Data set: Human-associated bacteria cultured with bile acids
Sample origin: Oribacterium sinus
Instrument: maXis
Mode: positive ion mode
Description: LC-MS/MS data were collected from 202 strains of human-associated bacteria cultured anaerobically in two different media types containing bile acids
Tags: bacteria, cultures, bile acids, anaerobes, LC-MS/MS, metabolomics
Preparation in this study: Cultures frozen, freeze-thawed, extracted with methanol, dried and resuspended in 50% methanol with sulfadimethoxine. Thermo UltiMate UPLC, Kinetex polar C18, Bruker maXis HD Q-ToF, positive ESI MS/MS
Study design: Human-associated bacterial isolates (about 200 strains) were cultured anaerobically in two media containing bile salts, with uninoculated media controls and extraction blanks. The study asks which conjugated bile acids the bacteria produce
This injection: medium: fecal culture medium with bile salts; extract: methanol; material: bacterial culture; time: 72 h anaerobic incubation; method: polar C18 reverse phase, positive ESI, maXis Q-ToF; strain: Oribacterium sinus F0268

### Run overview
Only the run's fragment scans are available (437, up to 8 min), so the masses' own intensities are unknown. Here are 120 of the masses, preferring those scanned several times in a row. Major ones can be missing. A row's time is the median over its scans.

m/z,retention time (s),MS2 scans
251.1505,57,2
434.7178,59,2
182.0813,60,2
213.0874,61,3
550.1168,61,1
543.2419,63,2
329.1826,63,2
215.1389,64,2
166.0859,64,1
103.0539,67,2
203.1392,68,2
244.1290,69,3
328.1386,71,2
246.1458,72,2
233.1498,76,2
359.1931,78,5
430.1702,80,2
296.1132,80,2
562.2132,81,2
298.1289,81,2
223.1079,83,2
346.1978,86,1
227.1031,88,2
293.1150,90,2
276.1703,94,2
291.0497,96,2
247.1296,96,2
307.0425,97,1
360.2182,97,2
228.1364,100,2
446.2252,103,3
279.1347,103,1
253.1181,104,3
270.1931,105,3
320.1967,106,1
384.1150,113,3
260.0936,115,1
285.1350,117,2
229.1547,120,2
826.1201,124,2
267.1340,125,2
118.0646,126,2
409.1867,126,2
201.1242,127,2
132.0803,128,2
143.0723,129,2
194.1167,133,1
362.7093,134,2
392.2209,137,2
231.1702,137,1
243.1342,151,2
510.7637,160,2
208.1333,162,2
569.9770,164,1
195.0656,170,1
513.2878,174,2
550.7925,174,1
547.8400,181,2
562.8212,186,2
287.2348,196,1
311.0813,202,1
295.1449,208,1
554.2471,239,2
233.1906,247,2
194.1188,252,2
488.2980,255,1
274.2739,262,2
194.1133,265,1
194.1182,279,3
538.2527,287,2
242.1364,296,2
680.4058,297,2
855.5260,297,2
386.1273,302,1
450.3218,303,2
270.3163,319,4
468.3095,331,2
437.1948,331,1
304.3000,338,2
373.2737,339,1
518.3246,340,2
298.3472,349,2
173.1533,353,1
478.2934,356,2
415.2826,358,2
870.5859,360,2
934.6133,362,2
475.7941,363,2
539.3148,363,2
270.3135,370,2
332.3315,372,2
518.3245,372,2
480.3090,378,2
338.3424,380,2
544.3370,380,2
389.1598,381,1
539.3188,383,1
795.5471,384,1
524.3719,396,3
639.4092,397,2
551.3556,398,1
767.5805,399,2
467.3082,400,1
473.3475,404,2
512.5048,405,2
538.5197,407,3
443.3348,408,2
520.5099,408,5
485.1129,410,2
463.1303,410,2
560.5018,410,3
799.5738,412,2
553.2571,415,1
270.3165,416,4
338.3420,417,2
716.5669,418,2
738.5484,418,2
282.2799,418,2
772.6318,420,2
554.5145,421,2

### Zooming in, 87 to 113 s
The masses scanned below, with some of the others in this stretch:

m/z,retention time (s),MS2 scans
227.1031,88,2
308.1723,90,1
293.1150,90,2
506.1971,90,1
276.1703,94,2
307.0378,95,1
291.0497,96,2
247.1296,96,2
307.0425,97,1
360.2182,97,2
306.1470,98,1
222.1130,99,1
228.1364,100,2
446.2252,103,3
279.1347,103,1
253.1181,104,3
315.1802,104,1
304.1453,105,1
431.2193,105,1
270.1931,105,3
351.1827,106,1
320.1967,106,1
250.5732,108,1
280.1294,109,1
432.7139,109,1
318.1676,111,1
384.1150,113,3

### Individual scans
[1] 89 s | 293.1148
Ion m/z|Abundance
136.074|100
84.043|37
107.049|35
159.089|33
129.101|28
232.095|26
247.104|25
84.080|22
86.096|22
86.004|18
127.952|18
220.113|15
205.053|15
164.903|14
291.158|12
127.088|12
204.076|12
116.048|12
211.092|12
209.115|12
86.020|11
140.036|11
Small ions: 107.049 C7H7O+, 84.080 C5H10N+. Possible markers: 84.080 (lysine or pipecolate immonium). No confident formula. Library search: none.

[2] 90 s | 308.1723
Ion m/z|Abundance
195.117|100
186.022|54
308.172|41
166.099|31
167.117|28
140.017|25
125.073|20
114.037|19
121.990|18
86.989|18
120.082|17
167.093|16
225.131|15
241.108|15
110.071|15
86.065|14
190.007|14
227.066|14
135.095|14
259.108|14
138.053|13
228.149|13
Small ions: 167.093 C7H11N4O+, 110.071 C5H8N3+. No confident formula. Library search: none.

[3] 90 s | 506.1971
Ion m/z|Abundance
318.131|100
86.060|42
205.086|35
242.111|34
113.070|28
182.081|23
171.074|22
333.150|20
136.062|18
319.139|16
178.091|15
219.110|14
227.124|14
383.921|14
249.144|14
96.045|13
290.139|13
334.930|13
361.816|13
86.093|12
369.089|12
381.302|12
Small ions: 113.070 C5H9N2O+, 86.060 C4H8NO+. No confident formula. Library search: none.

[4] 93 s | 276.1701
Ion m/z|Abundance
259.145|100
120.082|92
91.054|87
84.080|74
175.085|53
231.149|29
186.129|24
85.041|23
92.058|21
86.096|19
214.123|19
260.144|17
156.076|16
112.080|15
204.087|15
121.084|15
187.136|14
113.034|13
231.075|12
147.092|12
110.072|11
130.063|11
The ion is C15H22N3O2+. This scan alone may not settle the call.

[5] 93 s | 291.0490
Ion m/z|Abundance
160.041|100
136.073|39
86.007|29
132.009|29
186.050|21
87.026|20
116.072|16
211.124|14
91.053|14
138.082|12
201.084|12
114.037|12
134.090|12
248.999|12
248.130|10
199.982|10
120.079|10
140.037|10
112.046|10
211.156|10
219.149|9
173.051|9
No confident formula. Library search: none.

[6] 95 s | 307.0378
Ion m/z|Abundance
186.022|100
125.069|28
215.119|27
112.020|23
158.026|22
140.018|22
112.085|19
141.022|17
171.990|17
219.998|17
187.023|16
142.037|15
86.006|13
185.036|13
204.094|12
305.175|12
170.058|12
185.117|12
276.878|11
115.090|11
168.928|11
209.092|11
No confident formula. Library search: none.

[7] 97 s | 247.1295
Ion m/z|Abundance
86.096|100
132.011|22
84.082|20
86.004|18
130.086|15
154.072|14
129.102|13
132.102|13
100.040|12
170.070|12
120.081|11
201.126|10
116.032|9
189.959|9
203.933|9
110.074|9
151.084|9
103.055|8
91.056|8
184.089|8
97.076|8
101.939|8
C10H19N2O5+; most likely C10H18N2O5 as [M+H]+. No structure assigned. This scan alone may not settle the call. (p = 0.93).
Ranked candidates for C10H18N2O5 [M+H]+: Asp-Ile, CCC(C)C(NC(=O)C(N)CC(=O)O)C(=O)O (7%); aspartylleucine, CC(C)CC(NC(=O)C(N)CC(=O)O)C(=O)O (4%); other (89%)

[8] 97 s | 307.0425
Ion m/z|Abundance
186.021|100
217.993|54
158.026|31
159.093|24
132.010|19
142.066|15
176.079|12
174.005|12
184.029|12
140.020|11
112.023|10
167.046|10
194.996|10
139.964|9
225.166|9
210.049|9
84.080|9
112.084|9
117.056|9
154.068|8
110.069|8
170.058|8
Small ions: 84.080 C5H10N+. No confident formula. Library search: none.

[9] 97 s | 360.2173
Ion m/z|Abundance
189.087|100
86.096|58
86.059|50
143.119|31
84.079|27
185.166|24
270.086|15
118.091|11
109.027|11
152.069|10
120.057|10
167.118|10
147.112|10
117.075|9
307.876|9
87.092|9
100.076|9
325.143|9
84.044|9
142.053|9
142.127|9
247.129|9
Best ion formula, uncertain: C21H30NO4+. Much of the strong signal is not assigned to this ion.

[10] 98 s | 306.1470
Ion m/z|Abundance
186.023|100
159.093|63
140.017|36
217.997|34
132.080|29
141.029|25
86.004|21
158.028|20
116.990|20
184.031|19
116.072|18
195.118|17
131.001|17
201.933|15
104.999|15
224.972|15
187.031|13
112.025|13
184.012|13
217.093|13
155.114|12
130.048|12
Small ions: 132.080 C9H10N+. No confident formula. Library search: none.

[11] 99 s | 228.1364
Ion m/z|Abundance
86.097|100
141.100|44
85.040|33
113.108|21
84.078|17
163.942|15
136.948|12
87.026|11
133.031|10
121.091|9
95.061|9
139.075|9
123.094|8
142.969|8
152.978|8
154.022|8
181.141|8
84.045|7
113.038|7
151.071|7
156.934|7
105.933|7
Small ions: 113.038 C9H5+. No confident formula. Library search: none.

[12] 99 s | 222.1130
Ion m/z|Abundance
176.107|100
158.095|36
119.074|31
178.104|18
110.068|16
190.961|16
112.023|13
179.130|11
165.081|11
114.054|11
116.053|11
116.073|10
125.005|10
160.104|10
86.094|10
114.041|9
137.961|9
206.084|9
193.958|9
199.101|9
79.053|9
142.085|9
Precursor loses CH2O2 to 176.107. The ion is C12H16NO3+. This scan alone may not settle the call.

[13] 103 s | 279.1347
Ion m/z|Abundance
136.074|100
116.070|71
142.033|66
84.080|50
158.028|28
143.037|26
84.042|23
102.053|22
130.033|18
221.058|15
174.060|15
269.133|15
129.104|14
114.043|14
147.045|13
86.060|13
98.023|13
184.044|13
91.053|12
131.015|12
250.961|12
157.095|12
The ion is C14H19N2O4+. This scan alone may not settle the call.

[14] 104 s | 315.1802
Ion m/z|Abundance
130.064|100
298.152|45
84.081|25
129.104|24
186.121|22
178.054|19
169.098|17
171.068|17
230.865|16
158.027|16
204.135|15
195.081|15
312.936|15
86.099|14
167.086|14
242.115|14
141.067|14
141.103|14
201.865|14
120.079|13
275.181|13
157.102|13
Precursor loses NH3 to 298.152. Small ions: 130.064 C9H8N+. Possible markers: 130.064 (indole methylene). No confident formula. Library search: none.

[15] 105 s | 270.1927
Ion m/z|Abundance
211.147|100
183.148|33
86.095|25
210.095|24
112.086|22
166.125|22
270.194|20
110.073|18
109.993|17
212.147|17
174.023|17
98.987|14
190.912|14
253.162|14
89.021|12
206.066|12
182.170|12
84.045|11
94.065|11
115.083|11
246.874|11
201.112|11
Best ion formula, uncertain: C12H24N5O2+. Much of the strong signal is not assigned to this ion.

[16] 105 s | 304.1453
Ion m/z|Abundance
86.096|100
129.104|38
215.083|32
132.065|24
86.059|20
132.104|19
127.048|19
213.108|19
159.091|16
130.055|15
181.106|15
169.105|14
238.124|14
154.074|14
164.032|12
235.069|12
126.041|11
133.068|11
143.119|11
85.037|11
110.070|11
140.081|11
Small ions: 140.081 C6H10N3O+. No confident formula. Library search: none.

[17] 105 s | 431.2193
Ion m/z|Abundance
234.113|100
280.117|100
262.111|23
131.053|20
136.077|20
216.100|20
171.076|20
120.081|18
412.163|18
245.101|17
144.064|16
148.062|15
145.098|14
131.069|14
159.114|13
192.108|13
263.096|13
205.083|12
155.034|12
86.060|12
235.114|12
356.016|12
Small ions: 171.076 C7H11N2O3+, 155.034 C7H7O4+, 120.081 C8H10N+, 86.060 C4H8NO+. Possible markers: 120.081 (phenylalanine immonium). No confident formula. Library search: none.

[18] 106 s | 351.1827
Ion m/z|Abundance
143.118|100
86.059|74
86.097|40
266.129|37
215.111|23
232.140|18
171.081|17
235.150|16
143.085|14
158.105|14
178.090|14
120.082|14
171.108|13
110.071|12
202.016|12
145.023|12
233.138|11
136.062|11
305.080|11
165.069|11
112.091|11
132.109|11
Best ion formula, uncertain: C19H28ClN2O2+. This scan alone may not settle the call.

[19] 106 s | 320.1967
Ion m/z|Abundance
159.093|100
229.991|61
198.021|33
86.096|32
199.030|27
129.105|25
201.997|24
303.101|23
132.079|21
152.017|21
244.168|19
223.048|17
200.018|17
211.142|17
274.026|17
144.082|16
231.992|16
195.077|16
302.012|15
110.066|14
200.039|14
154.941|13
Small ions: 86.096 C5H12N+. Possible markers: 86.096 (leucine or isoleucine immonium). No confident formula. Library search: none.

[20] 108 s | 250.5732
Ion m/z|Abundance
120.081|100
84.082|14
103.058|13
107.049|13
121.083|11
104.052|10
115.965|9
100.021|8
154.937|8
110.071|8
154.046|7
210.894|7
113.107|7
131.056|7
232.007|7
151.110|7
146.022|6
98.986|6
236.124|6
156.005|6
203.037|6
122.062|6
No confident formula. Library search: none.

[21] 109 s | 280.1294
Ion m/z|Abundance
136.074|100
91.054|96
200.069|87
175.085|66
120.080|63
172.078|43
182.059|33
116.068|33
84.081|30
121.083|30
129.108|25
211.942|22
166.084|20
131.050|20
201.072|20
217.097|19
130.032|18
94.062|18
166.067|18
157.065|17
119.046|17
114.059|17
Best ion formula, uncertain: C13H18N3O4+. This scan alone may not settle the call.

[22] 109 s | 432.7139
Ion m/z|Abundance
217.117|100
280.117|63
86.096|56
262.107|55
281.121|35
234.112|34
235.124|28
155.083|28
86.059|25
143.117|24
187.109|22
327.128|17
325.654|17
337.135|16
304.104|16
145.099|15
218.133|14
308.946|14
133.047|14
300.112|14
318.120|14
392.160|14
Small ions: 143.117 C7H15N2O+, 86.096 C5H12N+. Possible markers: 86.096 (leucine or isoleucine immonium). No confident formula. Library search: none.

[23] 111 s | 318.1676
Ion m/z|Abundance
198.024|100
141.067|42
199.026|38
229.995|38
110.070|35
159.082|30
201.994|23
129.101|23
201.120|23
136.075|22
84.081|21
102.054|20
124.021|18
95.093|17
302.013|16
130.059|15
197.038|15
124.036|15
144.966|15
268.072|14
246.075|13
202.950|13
Small ions: 84.081 C5H10N+. Possible markers: 84.081 (lysine or pipecolate immonium). No confident formula. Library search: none.

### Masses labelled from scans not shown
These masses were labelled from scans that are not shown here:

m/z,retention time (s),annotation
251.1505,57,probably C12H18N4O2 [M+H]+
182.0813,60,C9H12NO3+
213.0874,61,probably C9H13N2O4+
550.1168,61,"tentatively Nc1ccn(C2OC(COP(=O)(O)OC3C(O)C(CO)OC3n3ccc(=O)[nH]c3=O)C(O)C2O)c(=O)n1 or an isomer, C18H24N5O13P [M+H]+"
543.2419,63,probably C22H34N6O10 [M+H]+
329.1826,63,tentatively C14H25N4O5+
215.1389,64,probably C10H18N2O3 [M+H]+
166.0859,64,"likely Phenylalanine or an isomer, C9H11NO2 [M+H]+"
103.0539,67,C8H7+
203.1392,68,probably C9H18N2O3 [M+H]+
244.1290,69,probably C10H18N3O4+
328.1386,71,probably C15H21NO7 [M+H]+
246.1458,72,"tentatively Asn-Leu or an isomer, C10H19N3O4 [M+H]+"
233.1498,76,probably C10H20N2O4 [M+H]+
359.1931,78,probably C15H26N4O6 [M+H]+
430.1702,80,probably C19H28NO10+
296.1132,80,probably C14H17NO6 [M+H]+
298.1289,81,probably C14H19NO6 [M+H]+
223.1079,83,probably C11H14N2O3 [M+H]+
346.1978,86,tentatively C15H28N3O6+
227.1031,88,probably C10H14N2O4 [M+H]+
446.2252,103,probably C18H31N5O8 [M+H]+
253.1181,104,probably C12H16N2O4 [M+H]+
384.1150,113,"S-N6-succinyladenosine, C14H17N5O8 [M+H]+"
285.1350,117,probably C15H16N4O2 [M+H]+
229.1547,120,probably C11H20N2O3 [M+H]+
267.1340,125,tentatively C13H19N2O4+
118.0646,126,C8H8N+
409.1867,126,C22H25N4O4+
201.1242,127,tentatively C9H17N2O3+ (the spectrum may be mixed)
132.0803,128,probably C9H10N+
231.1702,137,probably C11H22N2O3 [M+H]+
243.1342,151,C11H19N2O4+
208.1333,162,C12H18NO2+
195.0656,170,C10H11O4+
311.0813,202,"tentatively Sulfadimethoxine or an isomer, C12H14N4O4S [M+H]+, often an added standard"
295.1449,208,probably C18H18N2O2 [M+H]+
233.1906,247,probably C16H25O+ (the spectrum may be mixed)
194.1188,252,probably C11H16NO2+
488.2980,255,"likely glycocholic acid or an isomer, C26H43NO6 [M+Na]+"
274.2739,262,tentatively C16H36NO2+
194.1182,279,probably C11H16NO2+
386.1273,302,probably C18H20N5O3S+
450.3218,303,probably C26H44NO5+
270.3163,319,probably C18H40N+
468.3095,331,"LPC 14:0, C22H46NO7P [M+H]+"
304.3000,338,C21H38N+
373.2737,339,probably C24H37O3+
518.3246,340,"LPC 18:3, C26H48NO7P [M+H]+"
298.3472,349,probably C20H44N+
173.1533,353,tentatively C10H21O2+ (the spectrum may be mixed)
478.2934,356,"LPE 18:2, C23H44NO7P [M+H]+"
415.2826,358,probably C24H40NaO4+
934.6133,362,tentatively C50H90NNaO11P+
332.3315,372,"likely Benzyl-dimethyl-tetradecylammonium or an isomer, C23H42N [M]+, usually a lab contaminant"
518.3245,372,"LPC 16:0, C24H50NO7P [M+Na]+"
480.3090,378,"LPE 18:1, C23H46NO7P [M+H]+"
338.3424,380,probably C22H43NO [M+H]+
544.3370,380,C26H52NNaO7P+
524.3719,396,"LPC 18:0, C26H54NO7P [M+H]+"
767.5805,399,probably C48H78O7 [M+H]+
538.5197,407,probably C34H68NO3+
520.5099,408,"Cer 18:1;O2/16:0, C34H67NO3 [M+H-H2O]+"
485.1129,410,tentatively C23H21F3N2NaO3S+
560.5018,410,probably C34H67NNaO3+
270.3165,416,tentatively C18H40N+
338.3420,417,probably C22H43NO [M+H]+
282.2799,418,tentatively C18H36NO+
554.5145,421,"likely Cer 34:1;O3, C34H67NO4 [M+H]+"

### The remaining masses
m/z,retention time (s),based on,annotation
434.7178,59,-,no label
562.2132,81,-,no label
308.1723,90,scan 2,no label
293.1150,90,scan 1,no label
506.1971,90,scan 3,no label
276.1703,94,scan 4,probably C15H22N3O2+
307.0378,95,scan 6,no label
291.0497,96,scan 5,no label
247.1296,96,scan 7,probably C10H18N2O5 [M+H]+
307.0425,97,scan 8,no label
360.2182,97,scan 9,tentatively C21H30NO4+ (the spectrum may be mixed)
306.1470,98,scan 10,no label
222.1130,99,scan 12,probably C12H16NO3+
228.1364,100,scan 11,no label
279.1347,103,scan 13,probably C14H19N2O4+
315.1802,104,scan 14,no label
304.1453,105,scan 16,no label
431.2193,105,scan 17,no label
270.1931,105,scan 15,tentatively C12H24N5O2+ (the spectrum may be mixed)
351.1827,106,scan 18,tentatively C19H28ClN2O2+
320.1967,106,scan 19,no label
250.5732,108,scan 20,no label
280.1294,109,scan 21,tentatively C13H18N3O4+
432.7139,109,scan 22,no label
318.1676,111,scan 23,no label
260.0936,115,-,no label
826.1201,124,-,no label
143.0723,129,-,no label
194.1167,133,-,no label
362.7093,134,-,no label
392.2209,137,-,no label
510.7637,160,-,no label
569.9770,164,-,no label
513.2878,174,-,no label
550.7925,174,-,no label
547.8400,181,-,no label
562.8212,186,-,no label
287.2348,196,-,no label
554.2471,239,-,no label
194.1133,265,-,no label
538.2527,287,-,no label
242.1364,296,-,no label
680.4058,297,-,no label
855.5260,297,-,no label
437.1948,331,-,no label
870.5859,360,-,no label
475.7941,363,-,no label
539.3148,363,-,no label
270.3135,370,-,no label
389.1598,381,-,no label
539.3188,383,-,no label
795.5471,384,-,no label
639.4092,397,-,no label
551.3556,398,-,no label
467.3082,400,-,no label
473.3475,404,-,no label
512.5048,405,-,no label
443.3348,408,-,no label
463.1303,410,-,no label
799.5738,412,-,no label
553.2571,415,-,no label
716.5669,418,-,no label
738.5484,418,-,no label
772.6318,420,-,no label